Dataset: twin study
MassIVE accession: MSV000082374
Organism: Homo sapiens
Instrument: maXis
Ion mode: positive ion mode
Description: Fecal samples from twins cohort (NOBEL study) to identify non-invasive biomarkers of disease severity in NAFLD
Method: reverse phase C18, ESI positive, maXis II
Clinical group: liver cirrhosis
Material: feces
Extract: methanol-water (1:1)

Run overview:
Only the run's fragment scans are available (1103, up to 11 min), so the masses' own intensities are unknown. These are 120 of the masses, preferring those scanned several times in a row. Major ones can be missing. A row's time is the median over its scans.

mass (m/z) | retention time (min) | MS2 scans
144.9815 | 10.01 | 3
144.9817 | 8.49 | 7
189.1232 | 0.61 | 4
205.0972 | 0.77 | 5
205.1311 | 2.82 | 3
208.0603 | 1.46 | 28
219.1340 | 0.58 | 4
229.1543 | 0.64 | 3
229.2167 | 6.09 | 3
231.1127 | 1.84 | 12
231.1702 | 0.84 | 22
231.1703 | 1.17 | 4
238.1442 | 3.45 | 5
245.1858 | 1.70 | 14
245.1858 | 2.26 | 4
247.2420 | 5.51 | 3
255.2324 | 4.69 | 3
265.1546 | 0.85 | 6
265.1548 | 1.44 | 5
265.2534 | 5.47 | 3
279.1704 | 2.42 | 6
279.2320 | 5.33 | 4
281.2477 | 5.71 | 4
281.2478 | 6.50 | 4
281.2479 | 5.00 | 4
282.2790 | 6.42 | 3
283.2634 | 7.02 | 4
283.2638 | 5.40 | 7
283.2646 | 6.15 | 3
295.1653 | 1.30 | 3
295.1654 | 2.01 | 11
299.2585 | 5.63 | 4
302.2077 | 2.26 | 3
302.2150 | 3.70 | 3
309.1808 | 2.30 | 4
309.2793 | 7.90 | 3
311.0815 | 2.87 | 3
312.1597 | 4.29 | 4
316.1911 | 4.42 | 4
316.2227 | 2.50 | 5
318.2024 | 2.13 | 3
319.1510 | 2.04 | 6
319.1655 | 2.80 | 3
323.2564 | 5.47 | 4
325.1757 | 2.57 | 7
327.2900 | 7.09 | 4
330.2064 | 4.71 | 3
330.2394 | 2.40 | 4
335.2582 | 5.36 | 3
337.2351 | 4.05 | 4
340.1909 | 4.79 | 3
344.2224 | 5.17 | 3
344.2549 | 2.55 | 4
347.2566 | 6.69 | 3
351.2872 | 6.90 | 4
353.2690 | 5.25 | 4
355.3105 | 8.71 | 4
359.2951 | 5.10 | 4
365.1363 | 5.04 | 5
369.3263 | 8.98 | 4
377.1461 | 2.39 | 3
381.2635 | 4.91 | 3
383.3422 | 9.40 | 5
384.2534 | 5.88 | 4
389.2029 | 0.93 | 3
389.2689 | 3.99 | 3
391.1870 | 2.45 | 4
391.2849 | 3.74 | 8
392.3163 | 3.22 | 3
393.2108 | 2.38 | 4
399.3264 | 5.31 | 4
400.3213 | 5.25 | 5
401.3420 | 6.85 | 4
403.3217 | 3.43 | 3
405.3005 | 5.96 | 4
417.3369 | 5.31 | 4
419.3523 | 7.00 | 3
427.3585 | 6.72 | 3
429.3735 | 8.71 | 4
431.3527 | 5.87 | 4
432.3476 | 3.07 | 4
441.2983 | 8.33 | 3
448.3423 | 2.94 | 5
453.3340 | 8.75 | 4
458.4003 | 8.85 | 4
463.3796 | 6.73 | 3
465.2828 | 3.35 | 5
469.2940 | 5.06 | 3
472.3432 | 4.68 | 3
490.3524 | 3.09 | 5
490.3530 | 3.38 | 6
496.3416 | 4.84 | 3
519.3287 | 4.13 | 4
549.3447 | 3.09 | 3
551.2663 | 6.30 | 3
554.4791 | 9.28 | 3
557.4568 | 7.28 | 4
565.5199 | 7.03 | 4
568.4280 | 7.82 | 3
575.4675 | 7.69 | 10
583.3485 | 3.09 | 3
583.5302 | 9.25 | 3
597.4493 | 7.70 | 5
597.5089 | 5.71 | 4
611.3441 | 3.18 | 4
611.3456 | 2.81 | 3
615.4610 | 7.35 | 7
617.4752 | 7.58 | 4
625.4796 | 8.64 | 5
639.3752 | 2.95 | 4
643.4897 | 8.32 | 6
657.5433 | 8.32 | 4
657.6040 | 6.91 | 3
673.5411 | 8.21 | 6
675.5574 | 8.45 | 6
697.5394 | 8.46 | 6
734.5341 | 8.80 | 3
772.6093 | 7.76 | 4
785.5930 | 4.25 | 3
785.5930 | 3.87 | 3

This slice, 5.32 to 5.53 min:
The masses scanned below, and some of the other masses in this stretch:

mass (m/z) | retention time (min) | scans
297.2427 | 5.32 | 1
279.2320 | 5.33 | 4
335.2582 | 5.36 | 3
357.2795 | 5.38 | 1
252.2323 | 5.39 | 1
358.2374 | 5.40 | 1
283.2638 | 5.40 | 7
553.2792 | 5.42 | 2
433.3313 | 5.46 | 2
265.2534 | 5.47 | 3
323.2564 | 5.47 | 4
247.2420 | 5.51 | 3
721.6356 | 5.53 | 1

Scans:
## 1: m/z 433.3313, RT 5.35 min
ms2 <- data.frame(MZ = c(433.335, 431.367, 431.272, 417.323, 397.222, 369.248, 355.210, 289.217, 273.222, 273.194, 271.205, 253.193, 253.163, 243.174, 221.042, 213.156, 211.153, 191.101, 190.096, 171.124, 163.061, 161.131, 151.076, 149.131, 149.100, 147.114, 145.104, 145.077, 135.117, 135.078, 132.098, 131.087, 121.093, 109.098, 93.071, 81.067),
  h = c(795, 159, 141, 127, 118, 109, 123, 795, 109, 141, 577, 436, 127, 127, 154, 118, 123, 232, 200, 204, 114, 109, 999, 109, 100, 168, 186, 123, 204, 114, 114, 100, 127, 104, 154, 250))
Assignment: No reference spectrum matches. Candidate ion formulas, none certain: C27H45O4+ 0.29. By mass alone: 135.117 C10H15+.

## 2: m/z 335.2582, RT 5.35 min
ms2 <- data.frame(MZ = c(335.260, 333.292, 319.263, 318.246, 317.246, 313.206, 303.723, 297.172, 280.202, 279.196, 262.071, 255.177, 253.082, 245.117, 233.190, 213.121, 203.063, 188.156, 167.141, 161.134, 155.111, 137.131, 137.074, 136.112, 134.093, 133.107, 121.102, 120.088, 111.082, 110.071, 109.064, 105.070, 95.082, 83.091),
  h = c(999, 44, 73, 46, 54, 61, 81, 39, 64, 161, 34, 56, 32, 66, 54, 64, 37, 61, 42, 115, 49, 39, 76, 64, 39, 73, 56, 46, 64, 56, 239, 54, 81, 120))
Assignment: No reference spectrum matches. Formula: undetermined. Mass differences fit H2O to 317.246, C4H8 to 279.196. By mass alone: 105.070 C8H9+.

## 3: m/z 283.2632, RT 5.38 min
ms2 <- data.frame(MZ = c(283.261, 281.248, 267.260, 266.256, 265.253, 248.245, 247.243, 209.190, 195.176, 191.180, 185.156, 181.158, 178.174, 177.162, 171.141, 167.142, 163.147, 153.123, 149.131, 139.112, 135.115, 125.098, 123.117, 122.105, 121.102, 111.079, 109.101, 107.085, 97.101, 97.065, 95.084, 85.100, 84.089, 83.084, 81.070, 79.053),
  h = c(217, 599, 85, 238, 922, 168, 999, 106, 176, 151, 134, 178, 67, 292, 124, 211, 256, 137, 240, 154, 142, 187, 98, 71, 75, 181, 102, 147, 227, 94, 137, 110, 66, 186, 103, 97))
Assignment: Ion formula C18H35O2+; adduct and structure open. This scan alone may not settle the call.

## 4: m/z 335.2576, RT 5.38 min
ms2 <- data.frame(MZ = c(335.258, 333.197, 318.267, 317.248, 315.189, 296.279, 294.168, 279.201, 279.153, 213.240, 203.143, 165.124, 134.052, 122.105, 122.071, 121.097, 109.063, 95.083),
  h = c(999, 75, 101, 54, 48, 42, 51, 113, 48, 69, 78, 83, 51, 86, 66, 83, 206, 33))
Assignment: Ion formula probably C21H35O3+.

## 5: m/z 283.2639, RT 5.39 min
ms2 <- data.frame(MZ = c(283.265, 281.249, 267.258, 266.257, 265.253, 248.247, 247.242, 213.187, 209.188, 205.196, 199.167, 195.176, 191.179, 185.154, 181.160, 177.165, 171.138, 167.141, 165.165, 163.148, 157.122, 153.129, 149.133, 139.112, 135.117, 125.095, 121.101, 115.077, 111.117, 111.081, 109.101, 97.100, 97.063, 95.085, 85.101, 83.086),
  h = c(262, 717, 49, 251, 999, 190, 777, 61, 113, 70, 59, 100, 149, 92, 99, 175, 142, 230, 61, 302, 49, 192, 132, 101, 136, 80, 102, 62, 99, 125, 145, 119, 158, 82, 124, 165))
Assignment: Ion formula C18H35O2+; adduct and structure open. Estimated probability 1.00.
Peak formulas, by exact mass: m/z 283.265 precursor; m/z 265.253 C18H33O+ (H2O lost); m/z 247.242 C18H31+ (2 H2O lost); m/z 209.188 C14H25O+ (C4H10O lost); m/z 185.154 C11H21O2+ (C7H14 lost); m/z 171.138 C10H19O2+; m/z 157.122 C9H17O2+; m/z 149.133 C11H17+; m/z 139.112 C9H15O+; m/z 135.117 C10H15+; m/z 125.095 C8H13O+; m/z 121.101 C9H13+; m/z 111.117 C8H15+; m/z 111.081 C7H11O+; m/z 109.101 C8H13+; m/z 97.100 C7H13+; m/z 95.085 C7H11+; m/z 85.101 C6H13+; m/z 83.086 C6H11+

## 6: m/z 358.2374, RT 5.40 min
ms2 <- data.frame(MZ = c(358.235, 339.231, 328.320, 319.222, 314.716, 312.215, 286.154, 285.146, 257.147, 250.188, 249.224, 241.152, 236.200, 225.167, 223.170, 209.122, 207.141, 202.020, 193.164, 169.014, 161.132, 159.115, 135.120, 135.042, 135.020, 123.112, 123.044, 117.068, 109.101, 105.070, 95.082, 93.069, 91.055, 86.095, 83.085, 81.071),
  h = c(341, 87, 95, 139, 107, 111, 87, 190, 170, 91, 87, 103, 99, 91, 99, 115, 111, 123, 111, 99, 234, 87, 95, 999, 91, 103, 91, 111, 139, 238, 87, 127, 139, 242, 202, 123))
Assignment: C22H32NO3+; most likely C22H31NO3 as [M+H]+. No structure assigned. Some main peaks are unassigned, so the spectrum may be mixed.

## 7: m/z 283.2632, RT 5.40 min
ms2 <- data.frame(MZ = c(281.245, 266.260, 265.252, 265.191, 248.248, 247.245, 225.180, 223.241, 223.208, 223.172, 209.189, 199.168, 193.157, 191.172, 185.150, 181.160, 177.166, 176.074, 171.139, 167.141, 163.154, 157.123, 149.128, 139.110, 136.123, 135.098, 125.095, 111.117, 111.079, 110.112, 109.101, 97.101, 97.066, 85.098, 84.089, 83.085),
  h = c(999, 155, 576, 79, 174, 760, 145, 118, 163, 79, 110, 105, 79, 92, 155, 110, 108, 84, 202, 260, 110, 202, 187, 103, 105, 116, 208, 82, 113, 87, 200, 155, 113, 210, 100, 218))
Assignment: Ion formula C18H35O2+; adduct and structure open.

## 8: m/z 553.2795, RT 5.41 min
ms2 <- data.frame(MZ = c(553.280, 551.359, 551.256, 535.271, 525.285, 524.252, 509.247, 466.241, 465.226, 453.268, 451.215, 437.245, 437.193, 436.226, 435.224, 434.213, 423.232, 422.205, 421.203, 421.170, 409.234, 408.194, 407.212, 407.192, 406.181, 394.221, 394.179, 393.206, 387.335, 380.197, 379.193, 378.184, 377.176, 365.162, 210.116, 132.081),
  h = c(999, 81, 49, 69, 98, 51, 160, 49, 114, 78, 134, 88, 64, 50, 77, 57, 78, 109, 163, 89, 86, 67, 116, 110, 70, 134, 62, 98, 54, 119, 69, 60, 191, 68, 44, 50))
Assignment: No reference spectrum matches. Formula: undetermined. Mass differences fit H2O to 535.271, CO to 525.285. By mass alone: 132.081 C9H10N+.

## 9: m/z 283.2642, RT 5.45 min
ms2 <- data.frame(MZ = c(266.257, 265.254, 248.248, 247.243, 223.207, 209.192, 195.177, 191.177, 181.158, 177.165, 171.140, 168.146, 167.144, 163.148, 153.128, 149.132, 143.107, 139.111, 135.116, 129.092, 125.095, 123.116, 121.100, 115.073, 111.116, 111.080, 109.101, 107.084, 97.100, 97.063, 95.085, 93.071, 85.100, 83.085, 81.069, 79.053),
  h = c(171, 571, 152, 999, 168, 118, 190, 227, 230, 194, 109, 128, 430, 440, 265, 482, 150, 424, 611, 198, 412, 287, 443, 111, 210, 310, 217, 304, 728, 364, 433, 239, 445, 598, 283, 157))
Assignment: Ion formula C18H35O2+; adduct and structure open. Estimated probability 1.00.
Peak formulas, by exact mass: m/z 247.243 C18H31+ (2 H2O lost); m/z 223.207 C15H27O+ (C3H8O lost); m/z 181.158 C12H21O+; m/z 149.132 C11H17+; m/z 143.107 C8H15O2+; m/z 139.111 C9H15O+; m/z 135.116 C10H15+; m/z 125.095 C8H13O+; m/z 123.116 C9H15+; m/z 121.100 C9H13+; m/z 111.116 C8H15+; m/z 111.080 C7H11O+; m/z 109.101 C8H13+; m/z 97.100 C7H13+; m/z 95.085 C7H11+; m/z 85.100 C6H13+; m/z 83.085 C6H11+; m/z 81.069 C6H9+; m/z 79.053 C6H7+

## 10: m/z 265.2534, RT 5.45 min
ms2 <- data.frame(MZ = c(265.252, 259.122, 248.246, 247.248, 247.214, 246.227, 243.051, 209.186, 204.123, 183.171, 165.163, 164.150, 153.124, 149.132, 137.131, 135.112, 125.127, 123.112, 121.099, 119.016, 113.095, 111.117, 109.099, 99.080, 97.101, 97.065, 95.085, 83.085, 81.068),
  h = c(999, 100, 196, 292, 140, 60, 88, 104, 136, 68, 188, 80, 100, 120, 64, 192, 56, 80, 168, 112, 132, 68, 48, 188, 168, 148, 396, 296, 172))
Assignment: Ion formula C18H33O+; adduct and structure open.

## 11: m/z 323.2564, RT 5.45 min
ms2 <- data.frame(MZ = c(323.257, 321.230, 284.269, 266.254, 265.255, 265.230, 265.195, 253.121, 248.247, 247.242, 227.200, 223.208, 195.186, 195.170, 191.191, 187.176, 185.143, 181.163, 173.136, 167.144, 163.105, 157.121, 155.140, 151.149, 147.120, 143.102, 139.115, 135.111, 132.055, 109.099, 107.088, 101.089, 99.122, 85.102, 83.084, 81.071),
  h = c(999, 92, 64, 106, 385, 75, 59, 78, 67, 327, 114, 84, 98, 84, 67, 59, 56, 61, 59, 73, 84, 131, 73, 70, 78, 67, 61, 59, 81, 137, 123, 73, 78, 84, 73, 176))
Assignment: Ion formula probably C20H35O3+.

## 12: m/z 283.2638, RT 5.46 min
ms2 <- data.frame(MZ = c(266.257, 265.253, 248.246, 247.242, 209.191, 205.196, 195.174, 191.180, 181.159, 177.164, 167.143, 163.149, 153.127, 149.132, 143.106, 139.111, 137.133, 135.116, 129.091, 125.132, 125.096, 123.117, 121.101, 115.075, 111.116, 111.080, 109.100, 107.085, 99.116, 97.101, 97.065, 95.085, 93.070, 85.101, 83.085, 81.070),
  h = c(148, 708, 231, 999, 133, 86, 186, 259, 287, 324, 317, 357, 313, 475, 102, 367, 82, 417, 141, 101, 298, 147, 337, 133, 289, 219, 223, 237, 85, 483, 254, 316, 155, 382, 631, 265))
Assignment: Ion formula C18H35O2+; adduct and structure open. Estimated probability 1.00.
Peak formulas, by exact mass: m/z 265.253 C18H33O+ (H2O lost); m/z 247.242 C18H31+ (2 H2O lost); m/z 195.174 C13H23O+ (C5H12O lost); m/z 181.159 C12H21O+; m/z 167.143 C11H19O+; m/z 153.127 C10H17O+; m/z 149.132 C11H17+; m/z 143.106 C8H15O2+; m/z 139.111 C9H15O+; m/z 137.133 C10H17+; m/z 135.116 C10H15+; m/z 129.091 C7H13O2+; m/z 125.132 C9H17+; m/z 125.096 C8H13O+; m/z 123.117 C9H15+; m/z 121.101 C9H13+; m/z 115.075 C6H11O2+; m/z 111.116 C8H15+; m/z 111.080 C7H11O+; m/z 109.100 C8H13+; m/z 107.085 C8H11+; m/z 99.116 C7H15+; m/z 97.101 C7H13+; m/z 97.065 C6H9O+; m/z 95.085 C7H11+; m/z 93.070 C7H9+; m/z 85.101 C6H13+; m/z 83.085 C6H11+; m/z 81.070 C6H9+

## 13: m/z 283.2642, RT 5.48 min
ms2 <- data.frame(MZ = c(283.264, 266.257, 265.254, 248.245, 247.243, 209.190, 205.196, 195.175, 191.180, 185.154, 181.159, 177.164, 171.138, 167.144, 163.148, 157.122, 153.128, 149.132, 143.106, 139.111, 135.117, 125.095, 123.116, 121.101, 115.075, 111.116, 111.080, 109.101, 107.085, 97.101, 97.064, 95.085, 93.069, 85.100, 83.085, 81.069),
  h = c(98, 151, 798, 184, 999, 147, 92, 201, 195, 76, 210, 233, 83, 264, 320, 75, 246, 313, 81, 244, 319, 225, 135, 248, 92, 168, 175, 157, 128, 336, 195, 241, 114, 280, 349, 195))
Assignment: Ion formula C18H35O2+; adduct and structure open. Estimated probability 1.00.
Peak formulas, by exact mass: m/z 283.264 precursor; m/z 265.254 C18H33O+ (H2O lost); m/z 247.243 C18H31+ (2 H2O lost); m/z 209.190 C14H25O+ (C4H10O lost); m/z 205.196 C15H25+; m/z 195.175 C13H23O+ (C5H12O lost); m/z 185.154 C11H21O2+ (C7H14 lost); m/z 181.159 C12H21O+; m/z 171.138 C10H19O2+; m/z 157.122 C9H17O2+; m/z 153.128 C10H17O+; m/z 149.132 C11H17+; m/z 143.106 C8H15O2+; m/z 139.111 C9H15O+; m/z 135.117 C10H15+; m/z 125.095 C8H13O+; m/z 123.116 C9H15+; m/z 121.101 C9H13+; m/z 115.075 C6H11O2+; m/z 111.116 C8H15+; m/z 111.080 C7H11O+; m/z 109.101 C8H13+; m/z 107.085 C8H11+; m/z 97.101 C7H13+; m/z 97.064 C6H9O+; m/z 95.085 C7H11+; m/z 93.069 C7H9+; m/z 85.100 C6H13+; m/z 83.085 C6H11+; m/z 81.069 C6H9+

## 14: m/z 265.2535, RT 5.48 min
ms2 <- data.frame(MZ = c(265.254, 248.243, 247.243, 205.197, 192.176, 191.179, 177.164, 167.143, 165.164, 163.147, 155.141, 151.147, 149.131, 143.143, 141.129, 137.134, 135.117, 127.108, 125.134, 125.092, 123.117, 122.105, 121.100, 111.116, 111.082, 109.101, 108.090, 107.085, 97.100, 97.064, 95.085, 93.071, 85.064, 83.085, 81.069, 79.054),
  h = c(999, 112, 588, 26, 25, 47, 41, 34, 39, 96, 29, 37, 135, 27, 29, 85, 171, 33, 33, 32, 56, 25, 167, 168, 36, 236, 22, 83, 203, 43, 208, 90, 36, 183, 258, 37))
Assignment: Ion formula C18H33O+; adduct and structure open. Estimated probability 1.00. Likely class: Fatty Acyls.
Peak formulas, by exact mass: m/z 265.254 precursor; m/z 247.243 C18H31+ (H2O lost); m/z 191.179 C14H23+ (C4H10O lost); m/z 177.164 C13H21+ (C5H12O lost); m/z 167.143 C11H19O+ (C7H14 lost); m/z 165.164 C12H21+; m/z 163.147 C12H19+; m/z 151.147 C11H19+; m/z 143.143 C9H19O+; m/z 135.117 C10H15+; m/z 123.117 C9H15+; m/z 121.100 C9H13+; m/z 111.116 C8H15+; m/z 109.101 C8H13+; m/z 107.085 C8H11+; m/z 97.100 C7H13+; m/z 97.064 C6H9O+; m/z 95.085 C7H11+; m/z 93.071 C7H9+; m/z 85.064 C5H9O+; m/z 83.085 C6H11+; m/z 81.069 C6H9+; m/z 79.054 C6H7+

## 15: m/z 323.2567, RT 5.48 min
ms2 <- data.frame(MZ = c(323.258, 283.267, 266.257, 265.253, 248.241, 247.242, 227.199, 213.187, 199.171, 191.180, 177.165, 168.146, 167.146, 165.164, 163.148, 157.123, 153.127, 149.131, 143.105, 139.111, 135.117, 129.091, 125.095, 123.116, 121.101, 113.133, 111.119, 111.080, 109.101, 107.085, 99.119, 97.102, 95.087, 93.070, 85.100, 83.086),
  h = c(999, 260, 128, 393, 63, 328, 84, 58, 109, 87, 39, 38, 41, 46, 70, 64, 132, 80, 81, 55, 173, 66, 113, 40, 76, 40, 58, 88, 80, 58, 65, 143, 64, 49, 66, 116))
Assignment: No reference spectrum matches. Formula: undetermined. By mass alone: 165.164 C12H21+, 163.148 C12H19+, 157.123 C9H17O2+, 135.117 C10H15+, 129.091 C7H13O2+, 123.116 C9H15+, 121.101 C9H13+, 113.133 C8H17+, 109.101 C8H13+, 107.085 C8H11+, 97.102 C7H13+, 93.070 C7H9+, 85.100 C6H13+, 83.086 C6H11+.

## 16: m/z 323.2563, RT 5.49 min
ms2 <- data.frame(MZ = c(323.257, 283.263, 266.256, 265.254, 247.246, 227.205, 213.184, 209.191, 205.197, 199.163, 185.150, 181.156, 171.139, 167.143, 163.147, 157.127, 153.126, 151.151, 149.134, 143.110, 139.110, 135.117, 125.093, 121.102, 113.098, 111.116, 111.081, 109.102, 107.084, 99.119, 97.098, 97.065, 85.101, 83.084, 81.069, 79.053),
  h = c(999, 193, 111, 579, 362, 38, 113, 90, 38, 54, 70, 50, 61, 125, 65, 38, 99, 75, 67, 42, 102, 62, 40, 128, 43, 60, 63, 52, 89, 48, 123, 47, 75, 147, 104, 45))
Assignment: Ion formula probably C18H36NaO3+.

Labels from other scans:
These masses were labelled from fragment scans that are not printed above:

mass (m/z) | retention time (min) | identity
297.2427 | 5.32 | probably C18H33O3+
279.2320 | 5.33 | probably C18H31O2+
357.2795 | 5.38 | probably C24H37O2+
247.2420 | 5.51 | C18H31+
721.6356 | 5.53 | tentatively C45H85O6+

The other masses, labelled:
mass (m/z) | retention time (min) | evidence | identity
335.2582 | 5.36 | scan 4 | tentatively C21H35O3+
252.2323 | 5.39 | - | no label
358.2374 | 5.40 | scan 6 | probably C22H31NO3 [M+H]+ (the spectrum may be mixed)
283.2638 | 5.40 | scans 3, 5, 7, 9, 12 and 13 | probably C18H35O2+
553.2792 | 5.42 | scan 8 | no label
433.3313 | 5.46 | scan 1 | no label
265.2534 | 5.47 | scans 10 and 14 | probably C18H33O+
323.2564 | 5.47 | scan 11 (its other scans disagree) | tentatively C20H35O3+